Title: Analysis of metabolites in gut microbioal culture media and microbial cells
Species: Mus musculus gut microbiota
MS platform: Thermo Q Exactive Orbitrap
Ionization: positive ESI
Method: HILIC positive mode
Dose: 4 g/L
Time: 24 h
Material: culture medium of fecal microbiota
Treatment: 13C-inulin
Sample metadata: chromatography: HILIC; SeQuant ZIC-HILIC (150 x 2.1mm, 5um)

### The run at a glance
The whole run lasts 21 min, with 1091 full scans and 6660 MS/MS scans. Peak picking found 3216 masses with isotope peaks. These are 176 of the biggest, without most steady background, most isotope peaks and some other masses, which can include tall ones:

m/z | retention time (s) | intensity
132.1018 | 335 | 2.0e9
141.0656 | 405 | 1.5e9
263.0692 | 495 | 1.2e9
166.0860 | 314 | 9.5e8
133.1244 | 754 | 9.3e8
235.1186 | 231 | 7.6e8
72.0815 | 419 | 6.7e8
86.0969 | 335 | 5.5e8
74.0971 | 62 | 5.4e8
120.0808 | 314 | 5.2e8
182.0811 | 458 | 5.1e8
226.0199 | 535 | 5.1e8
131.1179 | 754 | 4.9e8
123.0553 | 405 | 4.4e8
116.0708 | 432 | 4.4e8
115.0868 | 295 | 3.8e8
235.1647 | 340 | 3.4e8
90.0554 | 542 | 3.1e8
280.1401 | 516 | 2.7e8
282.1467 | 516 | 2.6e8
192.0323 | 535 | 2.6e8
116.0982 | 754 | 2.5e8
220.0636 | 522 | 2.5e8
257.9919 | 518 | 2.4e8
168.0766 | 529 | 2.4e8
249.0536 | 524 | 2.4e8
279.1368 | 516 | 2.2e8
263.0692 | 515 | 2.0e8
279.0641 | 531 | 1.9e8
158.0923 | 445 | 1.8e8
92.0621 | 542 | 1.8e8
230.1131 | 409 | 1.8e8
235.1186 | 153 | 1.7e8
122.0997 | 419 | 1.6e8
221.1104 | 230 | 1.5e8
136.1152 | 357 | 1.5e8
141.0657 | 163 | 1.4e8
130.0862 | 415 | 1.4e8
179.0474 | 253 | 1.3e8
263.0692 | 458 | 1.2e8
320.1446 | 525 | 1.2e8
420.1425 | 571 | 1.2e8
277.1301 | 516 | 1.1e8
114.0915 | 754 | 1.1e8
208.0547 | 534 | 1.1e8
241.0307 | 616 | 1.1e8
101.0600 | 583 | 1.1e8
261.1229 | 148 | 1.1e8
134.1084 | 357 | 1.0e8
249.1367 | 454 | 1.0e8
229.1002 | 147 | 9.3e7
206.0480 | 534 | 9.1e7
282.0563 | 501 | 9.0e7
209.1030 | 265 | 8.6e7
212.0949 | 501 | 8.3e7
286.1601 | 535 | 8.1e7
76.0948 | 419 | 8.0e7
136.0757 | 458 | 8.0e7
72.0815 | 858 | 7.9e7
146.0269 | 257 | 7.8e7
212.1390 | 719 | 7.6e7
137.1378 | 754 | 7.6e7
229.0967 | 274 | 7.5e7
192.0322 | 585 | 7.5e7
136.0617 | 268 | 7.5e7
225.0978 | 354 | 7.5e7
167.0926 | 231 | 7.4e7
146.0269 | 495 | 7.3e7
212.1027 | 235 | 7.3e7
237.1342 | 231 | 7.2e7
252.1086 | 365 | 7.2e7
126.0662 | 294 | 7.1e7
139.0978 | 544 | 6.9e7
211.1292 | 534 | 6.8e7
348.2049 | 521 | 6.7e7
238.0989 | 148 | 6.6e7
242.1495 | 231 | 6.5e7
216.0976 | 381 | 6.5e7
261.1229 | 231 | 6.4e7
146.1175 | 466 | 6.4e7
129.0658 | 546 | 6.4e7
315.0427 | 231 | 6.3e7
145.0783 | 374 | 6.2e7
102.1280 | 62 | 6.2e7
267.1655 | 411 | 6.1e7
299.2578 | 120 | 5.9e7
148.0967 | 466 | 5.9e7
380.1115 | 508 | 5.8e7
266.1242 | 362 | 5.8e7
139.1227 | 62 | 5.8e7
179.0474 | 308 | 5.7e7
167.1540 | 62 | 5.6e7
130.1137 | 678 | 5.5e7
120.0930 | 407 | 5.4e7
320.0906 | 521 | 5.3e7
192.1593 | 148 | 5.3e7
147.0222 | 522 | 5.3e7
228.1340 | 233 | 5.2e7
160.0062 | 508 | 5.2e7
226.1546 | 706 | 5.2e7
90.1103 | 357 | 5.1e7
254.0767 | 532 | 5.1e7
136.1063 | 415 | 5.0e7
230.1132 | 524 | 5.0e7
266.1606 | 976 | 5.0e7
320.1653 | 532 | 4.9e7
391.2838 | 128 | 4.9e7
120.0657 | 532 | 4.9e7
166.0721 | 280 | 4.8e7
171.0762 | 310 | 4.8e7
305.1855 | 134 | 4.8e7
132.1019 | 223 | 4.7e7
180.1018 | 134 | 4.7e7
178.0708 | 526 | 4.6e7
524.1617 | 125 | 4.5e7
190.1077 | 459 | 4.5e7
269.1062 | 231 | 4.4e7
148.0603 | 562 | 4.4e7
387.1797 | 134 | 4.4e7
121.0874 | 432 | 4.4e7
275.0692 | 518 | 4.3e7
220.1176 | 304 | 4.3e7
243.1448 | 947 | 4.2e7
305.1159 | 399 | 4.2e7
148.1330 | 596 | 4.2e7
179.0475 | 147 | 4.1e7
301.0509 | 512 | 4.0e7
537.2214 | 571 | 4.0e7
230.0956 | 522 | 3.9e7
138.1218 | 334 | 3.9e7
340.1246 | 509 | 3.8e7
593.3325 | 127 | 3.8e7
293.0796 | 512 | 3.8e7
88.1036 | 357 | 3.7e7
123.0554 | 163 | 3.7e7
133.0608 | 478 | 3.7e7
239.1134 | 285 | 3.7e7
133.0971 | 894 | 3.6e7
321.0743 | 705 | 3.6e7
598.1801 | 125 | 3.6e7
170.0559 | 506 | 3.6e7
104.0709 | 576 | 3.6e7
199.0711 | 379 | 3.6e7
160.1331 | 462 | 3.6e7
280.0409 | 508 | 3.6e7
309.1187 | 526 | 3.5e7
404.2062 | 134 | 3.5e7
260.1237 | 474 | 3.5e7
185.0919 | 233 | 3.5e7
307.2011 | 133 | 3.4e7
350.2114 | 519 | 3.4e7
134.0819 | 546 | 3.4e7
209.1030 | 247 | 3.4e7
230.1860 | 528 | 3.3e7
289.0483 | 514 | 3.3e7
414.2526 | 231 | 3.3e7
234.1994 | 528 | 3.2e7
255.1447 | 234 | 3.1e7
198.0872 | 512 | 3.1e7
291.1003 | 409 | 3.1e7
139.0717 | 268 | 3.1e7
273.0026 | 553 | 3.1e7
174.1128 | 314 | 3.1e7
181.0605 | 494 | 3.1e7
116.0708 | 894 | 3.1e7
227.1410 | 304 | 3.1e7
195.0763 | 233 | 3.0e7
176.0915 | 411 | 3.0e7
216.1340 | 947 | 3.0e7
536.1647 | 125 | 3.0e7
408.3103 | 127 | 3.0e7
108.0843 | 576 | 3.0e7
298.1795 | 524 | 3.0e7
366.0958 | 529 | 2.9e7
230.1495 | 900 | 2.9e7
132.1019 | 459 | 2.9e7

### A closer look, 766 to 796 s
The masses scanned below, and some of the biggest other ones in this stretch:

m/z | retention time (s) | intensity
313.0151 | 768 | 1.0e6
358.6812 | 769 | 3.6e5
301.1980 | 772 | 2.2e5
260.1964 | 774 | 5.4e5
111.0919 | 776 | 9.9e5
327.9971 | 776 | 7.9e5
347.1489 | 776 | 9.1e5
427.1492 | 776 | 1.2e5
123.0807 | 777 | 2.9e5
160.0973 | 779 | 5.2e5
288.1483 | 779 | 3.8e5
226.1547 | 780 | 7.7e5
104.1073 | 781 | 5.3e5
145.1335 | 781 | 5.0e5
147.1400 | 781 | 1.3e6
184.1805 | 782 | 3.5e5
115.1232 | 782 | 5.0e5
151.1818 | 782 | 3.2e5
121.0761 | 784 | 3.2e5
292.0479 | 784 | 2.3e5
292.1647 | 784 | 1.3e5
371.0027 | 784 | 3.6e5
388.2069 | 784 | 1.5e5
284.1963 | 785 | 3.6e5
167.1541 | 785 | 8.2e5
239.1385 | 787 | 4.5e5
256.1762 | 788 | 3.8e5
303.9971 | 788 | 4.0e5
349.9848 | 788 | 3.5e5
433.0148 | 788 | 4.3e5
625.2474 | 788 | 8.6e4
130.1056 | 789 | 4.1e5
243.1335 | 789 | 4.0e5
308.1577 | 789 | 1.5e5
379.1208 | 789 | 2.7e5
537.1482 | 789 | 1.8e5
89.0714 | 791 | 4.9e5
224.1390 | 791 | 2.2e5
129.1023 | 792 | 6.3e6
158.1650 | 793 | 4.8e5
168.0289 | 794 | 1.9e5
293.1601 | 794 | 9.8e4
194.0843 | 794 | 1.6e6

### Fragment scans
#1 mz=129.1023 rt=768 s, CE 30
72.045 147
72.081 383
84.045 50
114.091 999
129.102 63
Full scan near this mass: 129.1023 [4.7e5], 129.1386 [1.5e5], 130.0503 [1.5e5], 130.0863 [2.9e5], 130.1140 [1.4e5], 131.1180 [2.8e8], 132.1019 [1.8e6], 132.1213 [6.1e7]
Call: C6H13N2O+; most likely C6H12N2O as [M+H]+. No structure assigned.

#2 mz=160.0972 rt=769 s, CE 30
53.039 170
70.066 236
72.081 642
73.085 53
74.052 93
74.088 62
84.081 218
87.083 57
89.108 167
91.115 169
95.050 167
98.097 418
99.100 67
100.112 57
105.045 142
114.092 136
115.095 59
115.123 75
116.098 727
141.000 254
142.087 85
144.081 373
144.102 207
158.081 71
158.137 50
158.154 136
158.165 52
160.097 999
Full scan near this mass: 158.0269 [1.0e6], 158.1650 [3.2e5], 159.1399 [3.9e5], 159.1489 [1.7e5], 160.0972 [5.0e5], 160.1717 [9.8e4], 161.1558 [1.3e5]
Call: Ion formula probably C7H14NO3+.

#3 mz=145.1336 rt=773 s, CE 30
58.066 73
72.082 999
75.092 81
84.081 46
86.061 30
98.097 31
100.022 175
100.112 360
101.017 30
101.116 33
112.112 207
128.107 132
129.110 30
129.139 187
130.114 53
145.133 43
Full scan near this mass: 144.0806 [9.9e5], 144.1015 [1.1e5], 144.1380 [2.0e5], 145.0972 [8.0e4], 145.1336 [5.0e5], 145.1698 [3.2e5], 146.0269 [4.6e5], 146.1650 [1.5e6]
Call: C7H17N2O+; most likely C7H16N2O as [M+H]+. No structure assigned. Confidence 0.93.
Ranked candidates for C7H16N2O [M+H]+:
N-(4-aminobutyl)propanamide, CCC(=O)NCCCCN (in silico): 17%
none of these: 83%
Peak formulas, by exact mass:
145.133 = C7H17N2O+ (precursor)
128.107 = C7H14NO+ (NH3 lost)
100.112 = C6H14N+ (CH3NO lost)
84.081 = C5H10N+ (C2H7NO lost)
75.092 = C3H11N2+ (C4H6O lost)
72.082 = C4H10N+ (C3H7NO lost)
58.066 = C3H8N+ (C4H9NO lost)

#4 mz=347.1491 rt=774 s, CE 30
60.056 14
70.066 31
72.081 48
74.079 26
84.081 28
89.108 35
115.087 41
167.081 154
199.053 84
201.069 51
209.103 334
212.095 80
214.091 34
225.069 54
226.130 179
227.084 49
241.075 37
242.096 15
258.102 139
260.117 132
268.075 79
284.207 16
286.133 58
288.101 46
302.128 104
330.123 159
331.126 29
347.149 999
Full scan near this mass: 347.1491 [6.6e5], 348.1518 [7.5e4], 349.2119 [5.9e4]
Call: C12H23N6O4S+; most likely C12H22N6O4S as [M+H]+. No structure assigned. Confidence 0.78.
Peak formulas, by exact mass:
347.149 = C12H23N6O4S+ (precursor)
330.123 = C12H20N5O4S+ (NH3 lost)
302.128 = C11H20N5O3S+ (CH3NO lost)
288.101 = C11H18N3O4S+ (CH5N3 lost)
286.133 = C11H20N5O2S+ (CH3NO2 lost)
268.075 = C11H14N3O3S+
260.117 = C9H18N5O2S+ (C3H5NO2 lost)
258.102 = C9H16N5O2S+ (C3H7NO2 lost)
242.096 = C10H16N3O2S+ (C2H7N3O2 lost)
241.075 = C9H13N4O2S+ (C3H10N2O2 lost)
227.084 = C10H15N2O2S+ (C2H8N4O2 lost)
226.130 = C9H16N5O2+ (C3H7NO2S lost)
225.069 = C10H13N2O2S+ (C2H10N4O2 lost)
212.095 = C7H18NO4S+ (C5H5N5 lost)
209.103 = C9H13N4O2+ (C3H10N2O2S lost)
201.069 = C8H13N2O2S+ (C4H10N4O2 lost)
199.053 = C8H11N2O2S+ (C4H12N4O2 lost)
167.081 = C8H11N2O2+ (C4H12N4O2S lost)
115.087 = C5H11N2O+
89.108 = C4H13N2+
84.081 = C5H10N+
72.081 = C4H10N+
70.066 = C4H8N+

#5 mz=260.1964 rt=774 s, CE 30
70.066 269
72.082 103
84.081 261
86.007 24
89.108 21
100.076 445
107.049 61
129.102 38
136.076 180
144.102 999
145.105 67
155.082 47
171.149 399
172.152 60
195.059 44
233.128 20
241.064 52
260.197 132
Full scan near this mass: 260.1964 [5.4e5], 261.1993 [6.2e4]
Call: C12H26N3O3+; most likely C12H25N3O3 as [M+H]+. No structure assigned. Confidence 0.93. Likely class: Carboxylic acids and derivatives.
Ranked candidates for C12H25N3O3 [M+H]+:
CC(=O)NCCCNCCCCNCCC(=O)O (in silico): 22%
none of these: 78%
Peak formulas, by exact mass:
260.197 = C12H26N3O3+ (precursor)
171.149 = C9H19N2O+ (C3H7NO2 lost)
144.102 = C7H14NO2+ (C5H12N2O lost)
136.076 = C8H10NO+
107.049 = C7H7O+
100.076 = C5H10NO+ (C7H16N2O2 lost)
84.081 = C5H10N+ (C7H16N2O3 lost)
72.082 = C4H10N+ (C8H16N2O3 lost)
70.066 = C4H8N+ (C8H18N2O3 lost)

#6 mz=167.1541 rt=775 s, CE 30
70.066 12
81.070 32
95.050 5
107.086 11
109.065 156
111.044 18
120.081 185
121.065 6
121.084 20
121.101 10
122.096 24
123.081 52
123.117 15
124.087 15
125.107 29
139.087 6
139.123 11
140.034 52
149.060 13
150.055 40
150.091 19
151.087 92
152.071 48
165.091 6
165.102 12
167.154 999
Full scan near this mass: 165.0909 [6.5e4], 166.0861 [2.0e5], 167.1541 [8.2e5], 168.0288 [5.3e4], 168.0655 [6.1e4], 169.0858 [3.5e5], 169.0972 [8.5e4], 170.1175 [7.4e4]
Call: Ion formula probably C10H19N2+. Another ion of the same compound would help confirm this.

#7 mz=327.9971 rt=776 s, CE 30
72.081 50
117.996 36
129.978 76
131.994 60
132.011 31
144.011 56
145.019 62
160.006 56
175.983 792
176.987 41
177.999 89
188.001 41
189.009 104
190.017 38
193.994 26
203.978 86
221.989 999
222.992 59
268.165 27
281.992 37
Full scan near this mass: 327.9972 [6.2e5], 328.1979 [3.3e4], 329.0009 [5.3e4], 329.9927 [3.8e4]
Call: Ion formula probably C9H14NO6S3+. Confidence 0.61.
Peak formulas, by exact mass:
221.989 = C6H8NO4S2+ (C3H6O2S lost)
203.978 = C6H6NO3S2+ (C3H8O3S lost)
189.009 = C6H7NO4S+•
188.001 = C6H6NO4S+ (C3H8O2S2 lost)
177.999 = C5H8NO2S2+ (C4H6O4S lost)
175.983 = C5H6NO2S2+ (C4H8O4S lost)
160.006 = C5H6NO3S+ (C4H8O3S2 lost)
144.011 = C5H6NO2S+ (C4H8O4S2 lost)
72.081 = C4H10N+

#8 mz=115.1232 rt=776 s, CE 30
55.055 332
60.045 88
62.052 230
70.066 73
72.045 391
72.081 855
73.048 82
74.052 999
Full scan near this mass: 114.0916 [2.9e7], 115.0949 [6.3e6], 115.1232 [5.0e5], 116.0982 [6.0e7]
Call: C6H15N2+; most likely C6H14N2 as [M+H]+. No structure assigned. The spectrum may be mixed.

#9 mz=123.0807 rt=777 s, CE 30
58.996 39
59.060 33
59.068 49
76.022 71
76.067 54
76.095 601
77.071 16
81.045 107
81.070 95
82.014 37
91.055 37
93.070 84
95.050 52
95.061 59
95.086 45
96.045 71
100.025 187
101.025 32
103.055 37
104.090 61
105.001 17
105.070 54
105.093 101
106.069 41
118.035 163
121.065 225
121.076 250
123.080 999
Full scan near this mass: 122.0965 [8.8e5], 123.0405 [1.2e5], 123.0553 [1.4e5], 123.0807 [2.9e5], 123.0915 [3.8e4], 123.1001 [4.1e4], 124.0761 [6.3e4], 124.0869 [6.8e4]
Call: Ion formula probably C8H11O+. The spectrum may be mixed.

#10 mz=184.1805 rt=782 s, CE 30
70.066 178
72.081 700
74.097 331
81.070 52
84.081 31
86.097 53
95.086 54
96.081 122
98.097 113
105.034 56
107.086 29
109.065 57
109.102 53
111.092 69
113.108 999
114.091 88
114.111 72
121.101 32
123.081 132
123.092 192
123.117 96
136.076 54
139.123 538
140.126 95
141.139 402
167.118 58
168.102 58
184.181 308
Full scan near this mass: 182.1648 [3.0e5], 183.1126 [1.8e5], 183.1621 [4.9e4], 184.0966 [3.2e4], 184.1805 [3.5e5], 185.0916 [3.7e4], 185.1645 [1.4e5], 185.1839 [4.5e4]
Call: C10H22N3+; most likely C10H21N3 as [M+H]+. No structure assigned. Confidence 0.75.
Peak formulas, by exact mass:
184.181 = C10H22N3+ (precursor)
141.139 = C8H17N2+ (C2H5N lost)
139.123 = C8H15N2+ (C2H7N lost)
123.117 = C9H15+ (CH7N3 lost)
113.108 = C6H13N2+ (C4H9N lost)
111.092 = C6H11N2+ (C4H11N lost)
109.102 = C8H13+ (C2H9N3 lost)
98.097 = C6H12N+ (C4H10N2 lost)
96.081 = C6H10N+ (C4H12N2 lost)
95.086 = C7H11+ (C3H11N3 lost)
86.097 = C5H12N+ (C5H10N2 lost)
81.070 = C6H9+ (C4H13N3 lost)
74.097 = C4H12N+ (C6H10N2 lost)
72.081 = C4H10N+ (C6H12N2 lost)
70.066 = C4H8N+ (C6H14N2 lost)

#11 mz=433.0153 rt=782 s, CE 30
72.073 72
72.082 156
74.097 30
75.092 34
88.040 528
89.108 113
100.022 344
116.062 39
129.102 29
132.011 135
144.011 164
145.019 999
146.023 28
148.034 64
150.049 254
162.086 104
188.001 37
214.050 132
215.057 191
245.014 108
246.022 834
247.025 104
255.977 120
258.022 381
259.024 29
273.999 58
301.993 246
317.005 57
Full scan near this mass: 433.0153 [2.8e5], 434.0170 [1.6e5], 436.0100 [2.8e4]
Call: By mass alone: 89.108 C4H13N2+, 88.040 C3H6NO2+, 72.082 C4H10N+.

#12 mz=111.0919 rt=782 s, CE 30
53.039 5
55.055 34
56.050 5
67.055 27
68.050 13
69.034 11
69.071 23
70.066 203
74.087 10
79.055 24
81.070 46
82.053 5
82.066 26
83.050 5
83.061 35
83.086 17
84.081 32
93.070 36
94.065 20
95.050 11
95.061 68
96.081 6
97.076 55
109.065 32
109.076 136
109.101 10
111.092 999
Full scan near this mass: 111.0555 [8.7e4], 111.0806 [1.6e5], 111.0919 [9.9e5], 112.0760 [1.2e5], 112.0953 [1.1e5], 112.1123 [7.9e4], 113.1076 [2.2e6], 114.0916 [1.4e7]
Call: Composition C6H11N2+; not identified further. Confidence 1.00.
Peak formulas, by exact mass:
111.092 = C6H11N2+ (precursor)
97.076 = C5H9N2+ (CH2 lost)
95.061 = C5H7N2+ (CH4 lost)
94.065 = C6H8N+ (NH3 lost)
84.081 = C5H10N+ (HCN lost)
83.061 = C4H7N2+ (C2H4 lost)
82.066 = C5H8N+ (CH3N lost)
70.066 = C4H8N+ (C2H3N lost)
69.071 = C5H9+ (CH2N2 lost)
68.050 = C4H6N+ (C2H5N lost)
67.055 = C5H7+ (CH4N2 lost)
55.055 = C4H7+ (C2H4N2 lost)

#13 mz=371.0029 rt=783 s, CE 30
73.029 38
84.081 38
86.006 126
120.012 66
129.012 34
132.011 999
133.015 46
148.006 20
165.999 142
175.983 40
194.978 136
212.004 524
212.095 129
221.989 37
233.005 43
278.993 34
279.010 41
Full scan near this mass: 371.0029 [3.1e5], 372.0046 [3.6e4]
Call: Candidate ion formulas, none certain: C9H11N2O12S+ 0.29.

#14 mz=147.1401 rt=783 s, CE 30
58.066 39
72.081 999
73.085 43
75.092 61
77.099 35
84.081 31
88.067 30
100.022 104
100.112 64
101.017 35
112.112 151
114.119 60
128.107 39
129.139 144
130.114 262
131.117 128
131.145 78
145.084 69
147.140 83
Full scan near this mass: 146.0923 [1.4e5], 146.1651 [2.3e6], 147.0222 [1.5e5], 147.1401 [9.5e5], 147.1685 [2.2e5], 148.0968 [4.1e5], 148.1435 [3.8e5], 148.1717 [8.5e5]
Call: C7H17N2O+; most likely C7H16N2O as [M+H]+. No structure assigned. The selected precursor is its M+2 isotope peak. Confidence 0.87.

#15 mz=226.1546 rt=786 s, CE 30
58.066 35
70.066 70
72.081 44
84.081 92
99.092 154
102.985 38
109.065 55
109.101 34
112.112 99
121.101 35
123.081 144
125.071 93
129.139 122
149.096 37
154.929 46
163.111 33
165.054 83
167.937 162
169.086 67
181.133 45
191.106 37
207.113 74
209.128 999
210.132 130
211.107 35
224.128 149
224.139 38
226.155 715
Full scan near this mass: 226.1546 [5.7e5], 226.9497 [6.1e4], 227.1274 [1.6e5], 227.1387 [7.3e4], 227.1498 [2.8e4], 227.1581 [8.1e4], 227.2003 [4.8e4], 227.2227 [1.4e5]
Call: C11H20N3O2+; most likely C11H19N3O2 as [M+H]+. No structure assigned. Confidence 0.79.
Peak formulas, by exact mass:
226.155 = C11H20N3O2+ (precursor)
209.128 = C11H17N2O2+ (NH3 lost)
181.133 = C10H17N2O+ (CH3NO lost)
129.139 = C7H17N2+ (C4H3NO2 lost)
125.071 = C6H9N2O+ (C5H11NO lost)
123.081 = C8H11O+ (C3H9N3O lost)
112.112 = C7H14N+ (C4H6N2O2 lost)
109.065 = C7H9O+ (C4H11N3O lost)
99.092 = C5H11N2+ (C6H9NO2 lost)
84.081 = C5H10N+ (C6H10N2O2 lost)
72.081 = C4H10N+ (C7H10N2O2 lost)
70.066 = C4H8N+ (C7H12N2O2 lost)

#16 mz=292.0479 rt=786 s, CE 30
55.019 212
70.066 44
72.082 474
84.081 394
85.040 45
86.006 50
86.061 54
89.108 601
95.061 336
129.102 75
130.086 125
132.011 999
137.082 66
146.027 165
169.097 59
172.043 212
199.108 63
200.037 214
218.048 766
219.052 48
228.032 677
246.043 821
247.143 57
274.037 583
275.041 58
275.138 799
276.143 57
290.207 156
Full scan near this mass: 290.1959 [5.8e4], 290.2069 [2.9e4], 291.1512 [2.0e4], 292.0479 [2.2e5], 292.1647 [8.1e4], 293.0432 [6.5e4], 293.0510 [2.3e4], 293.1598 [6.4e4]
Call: Ion formula probably C10H14NO7S+. Another ion of the same compound would help confirm this. Confidence 0.65.
Peak formulas, by exact mass:
274.037 = C10H12NO6S+ (H2O lost)
246.043 = C9H12NO5S+ (CH2O2 lost)
228.032 = C9H10NO4S+ (CH2O2 + H2O lost)
218.048 = C8H12NO4S+ (C2H2O3 lost)
200.037 = C8H10NO3S+ (C2H4O4 lost)
172.043 = C7H10NO2S+ (C3H4O5 lost)
146.027 = C5H8NO2S+ (C5H6O5 lost)
132.011 = C4H6NO2S+ (C6H8O5 lost)
130.086 = C6H12NO2+ (C4H2O5S lost)
86.061 = C4H8NO+
86.006 = C3H4NS+
84.081 = C5H10N+
72.082 = C4H10N+
70.066 = C4H8N+
55.019 = C3H3O+

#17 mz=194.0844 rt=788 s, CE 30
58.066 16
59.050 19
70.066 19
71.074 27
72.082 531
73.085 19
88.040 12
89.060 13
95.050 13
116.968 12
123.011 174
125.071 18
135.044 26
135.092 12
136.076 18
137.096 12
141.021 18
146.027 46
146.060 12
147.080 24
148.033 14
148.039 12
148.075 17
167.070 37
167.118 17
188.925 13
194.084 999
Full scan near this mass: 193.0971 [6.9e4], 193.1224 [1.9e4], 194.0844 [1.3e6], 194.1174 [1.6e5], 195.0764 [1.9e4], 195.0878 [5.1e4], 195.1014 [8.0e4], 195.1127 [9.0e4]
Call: Composition C7H16NO3S+; not identified further. Confidence 0.95. Likely class: Organic sulfonic acids and derivatives.
Ranked candidates:
C=C[N+](C)(C)CCCS(=O)(=O)O as [M]+ (in silico): 15%
3-[2-hydroxypropyl(methyl)amino]propane-1-sulfonic acid, CC(O)CN(C)CCCS(=O)(=O)O as [M+H-H2O]+: 8%
C[N+](C)(CCO)CCCS(=O)(=O)[O-] as [M+H-H2O]+: 6%
none of these: 71%
Peak formulas, by exact mass:
194.084 = C7H16NO3S+ (precursor)
146.027 = C5H8NO2S+
123.011 = C3H7O3S+ (C4H9N lost)
72.082 = C4H10N+ (C3H6O3S lost)

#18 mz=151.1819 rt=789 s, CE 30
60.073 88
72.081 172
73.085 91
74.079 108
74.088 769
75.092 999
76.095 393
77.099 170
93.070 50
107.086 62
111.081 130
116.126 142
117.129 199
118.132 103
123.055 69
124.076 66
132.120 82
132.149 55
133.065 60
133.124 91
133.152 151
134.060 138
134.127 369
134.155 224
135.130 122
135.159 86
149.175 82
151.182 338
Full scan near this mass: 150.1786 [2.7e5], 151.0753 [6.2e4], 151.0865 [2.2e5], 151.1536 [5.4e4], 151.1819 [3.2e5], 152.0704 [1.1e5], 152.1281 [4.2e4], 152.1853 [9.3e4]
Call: No confident match or formula. The spectrum may be mixed.

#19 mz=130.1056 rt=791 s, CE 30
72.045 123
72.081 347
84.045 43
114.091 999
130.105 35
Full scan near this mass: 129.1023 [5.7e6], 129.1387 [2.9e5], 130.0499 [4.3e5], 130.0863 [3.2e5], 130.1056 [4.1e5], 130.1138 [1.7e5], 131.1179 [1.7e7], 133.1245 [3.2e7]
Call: Composition C6H13N2O+; not identified further. The selected precursor is its M+1 isotope peak. The spectrum may be mixed.

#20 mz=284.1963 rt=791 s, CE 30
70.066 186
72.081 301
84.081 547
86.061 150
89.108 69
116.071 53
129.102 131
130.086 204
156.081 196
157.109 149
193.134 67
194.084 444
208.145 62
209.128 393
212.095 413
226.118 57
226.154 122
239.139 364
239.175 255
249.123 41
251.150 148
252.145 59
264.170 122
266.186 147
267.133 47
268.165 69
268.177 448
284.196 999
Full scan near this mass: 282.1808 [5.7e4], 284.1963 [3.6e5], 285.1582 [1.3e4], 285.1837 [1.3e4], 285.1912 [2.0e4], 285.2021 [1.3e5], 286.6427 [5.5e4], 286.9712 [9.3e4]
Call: Neutral losses: H2O to 266.186, CH3NO to 239.175, C2H7N to 239.139, C3H9NO2 to 193.134. By mass alone: 130.086 C6H12NO2+, 129.102 C6H13N2O+, 116.071 C5H10NO2+, 89.108 C4H13N2+, 86.061 C4H8NO+, 84.081 C5H10N+, 72.081 C4H10N+, 70.066 C4H8N+. Possible markers: 84.081 (lysine or pipecolate immonium), 70.066 (proline immonium).

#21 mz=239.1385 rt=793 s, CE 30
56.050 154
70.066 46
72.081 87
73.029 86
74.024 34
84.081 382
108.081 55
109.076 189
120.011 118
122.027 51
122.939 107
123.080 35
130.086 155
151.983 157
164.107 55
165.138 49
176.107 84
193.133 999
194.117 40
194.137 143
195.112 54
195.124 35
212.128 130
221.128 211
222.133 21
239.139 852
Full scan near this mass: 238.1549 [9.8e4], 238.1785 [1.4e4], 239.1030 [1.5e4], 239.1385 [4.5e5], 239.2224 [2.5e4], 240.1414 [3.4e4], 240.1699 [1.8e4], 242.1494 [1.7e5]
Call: Composition C12H19N2O3+; not identified further. Confidence 0.98.
Peak formulas, by exact mass:
239.139 = C12H19N2O3+ (precursor)
221.128 = C12H17N2O2+ (H2O lost)
212.128 = C11H18NO3+ (HCN lost)
195.112 = C10H15N2O2+ (C2H4O lost)
193.133 = C11H17N2O+ (CH2O2 lost)
176.107 = C11H14NO+ (CH5NO2 lost)
165.138 = C10H17N2+ (C2H2O3 lost)
164.107 = C10H14NO+ (C2H5NO2 lost)
130.086 = C6H12NO2+ (C6H7NO lost)
109.076 = C6H9N2+ (C6H10O3 lost)
108.081 = C7H10N+ (C5H9NO3 lost)
84.081 = C5H10N+ (C7H9NO3 lost)
73.029 = C3H5O2+ (C9H14N2O lost)
72.081 = C4H10N+ (C8H9NO3 lost)
70.066 = C4H8N+ (C8H11NO3 lost)
56.050 = C3H6N+ (C9H13NO3 lost)

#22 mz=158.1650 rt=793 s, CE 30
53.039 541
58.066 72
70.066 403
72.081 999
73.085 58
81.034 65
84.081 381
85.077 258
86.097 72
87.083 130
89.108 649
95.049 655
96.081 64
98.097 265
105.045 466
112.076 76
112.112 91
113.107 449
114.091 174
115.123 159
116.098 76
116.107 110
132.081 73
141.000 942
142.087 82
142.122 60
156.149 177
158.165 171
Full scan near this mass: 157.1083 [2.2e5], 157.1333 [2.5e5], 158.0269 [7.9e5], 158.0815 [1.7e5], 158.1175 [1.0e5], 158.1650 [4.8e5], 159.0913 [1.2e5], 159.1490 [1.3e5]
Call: Composition C8H20N3+; not identified further. Confidence 0.92.
Peak formulas, by exact mass:
158.165 = C8H20N3+ (precursor)
115.123 = C6H15N2+ (C2H5N lost)
113.107 = C6H13N2+ (C2H7N lost)
112.112 = C7H14N+ (CH6N2 lost)
98.097 = C6H12N+ (C2H8N2 lost)
89.108 = C4H13N2+ (C4H7N lost)
86.097 = C5H12N+ (C3H8N2 lost)
85.077 = C4H9N2+ (C4H11N lost)
84.081 = C5H10N+ (C3H10N2 lost)
72.081 = C4H10N+ (C4H10N2 lost)
70.066 = C4H8N+ (C4H12N2 lost)
58.066 = C3H8N+ (C5H12N2 lost)
53.039 = C4H5+

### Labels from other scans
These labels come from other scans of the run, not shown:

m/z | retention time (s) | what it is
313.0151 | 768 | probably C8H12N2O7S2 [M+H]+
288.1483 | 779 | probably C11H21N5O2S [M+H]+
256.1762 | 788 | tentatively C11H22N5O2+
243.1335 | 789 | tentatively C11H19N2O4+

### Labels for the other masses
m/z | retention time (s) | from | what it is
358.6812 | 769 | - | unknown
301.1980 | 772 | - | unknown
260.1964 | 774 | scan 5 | probably C12H25N3O3 [M+H]+
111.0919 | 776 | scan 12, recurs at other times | C6H11N2+ (perhaps background, or a peak's tail)
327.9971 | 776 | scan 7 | tentatively C9H14NO6S3+
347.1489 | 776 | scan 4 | probably C12H22N6O4S [M+H]+
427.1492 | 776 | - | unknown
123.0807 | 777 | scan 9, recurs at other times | tentatively C8H11O+ (the spectrum may be mixed) (perhaps background, or a peak's tail)
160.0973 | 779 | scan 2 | tentatively C7H14NO3+
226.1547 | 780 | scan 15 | probably C11H19N3O2 [M+H]+
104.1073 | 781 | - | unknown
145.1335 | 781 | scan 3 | probably C7H16N2O [M+H]+
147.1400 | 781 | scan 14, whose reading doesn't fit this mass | unknown
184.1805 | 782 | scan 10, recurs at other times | probably C10H21N3 [M+H]+ (perhaps background, or a peak's tail)
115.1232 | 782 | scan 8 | probably C6H14N2 [M+H]+ (the spectrum may be mixed)
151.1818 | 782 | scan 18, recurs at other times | unknown (perhaps background, or a peak's tail)
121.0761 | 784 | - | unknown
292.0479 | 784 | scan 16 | tentatively C10H14NO7S+
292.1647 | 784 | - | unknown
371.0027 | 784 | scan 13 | unknown
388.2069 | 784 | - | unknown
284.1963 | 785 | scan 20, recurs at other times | unknown (perhaps background, or a peak's tail)
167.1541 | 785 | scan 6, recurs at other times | tentatively C10H19N2+ (perhaps background, or a peak's tail)
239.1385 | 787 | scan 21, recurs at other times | C12H19N2O3+ (perhaps background, or a peak's tail)
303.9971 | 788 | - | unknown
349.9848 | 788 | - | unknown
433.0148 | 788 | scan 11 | unknown
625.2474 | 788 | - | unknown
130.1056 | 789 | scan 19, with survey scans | probably an isotope peak of 129.1023
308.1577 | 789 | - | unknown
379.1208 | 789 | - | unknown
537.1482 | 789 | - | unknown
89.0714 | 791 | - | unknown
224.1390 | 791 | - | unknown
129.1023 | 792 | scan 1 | probably C6H12N2O [M+H]+
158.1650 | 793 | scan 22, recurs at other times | C8H20N3+ (perhaps background, or a peak's tail)
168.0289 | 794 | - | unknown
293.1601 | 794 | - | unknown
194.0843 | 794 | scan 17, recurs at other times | C7H16NO3S+ (perhaps background, or a peak's tail)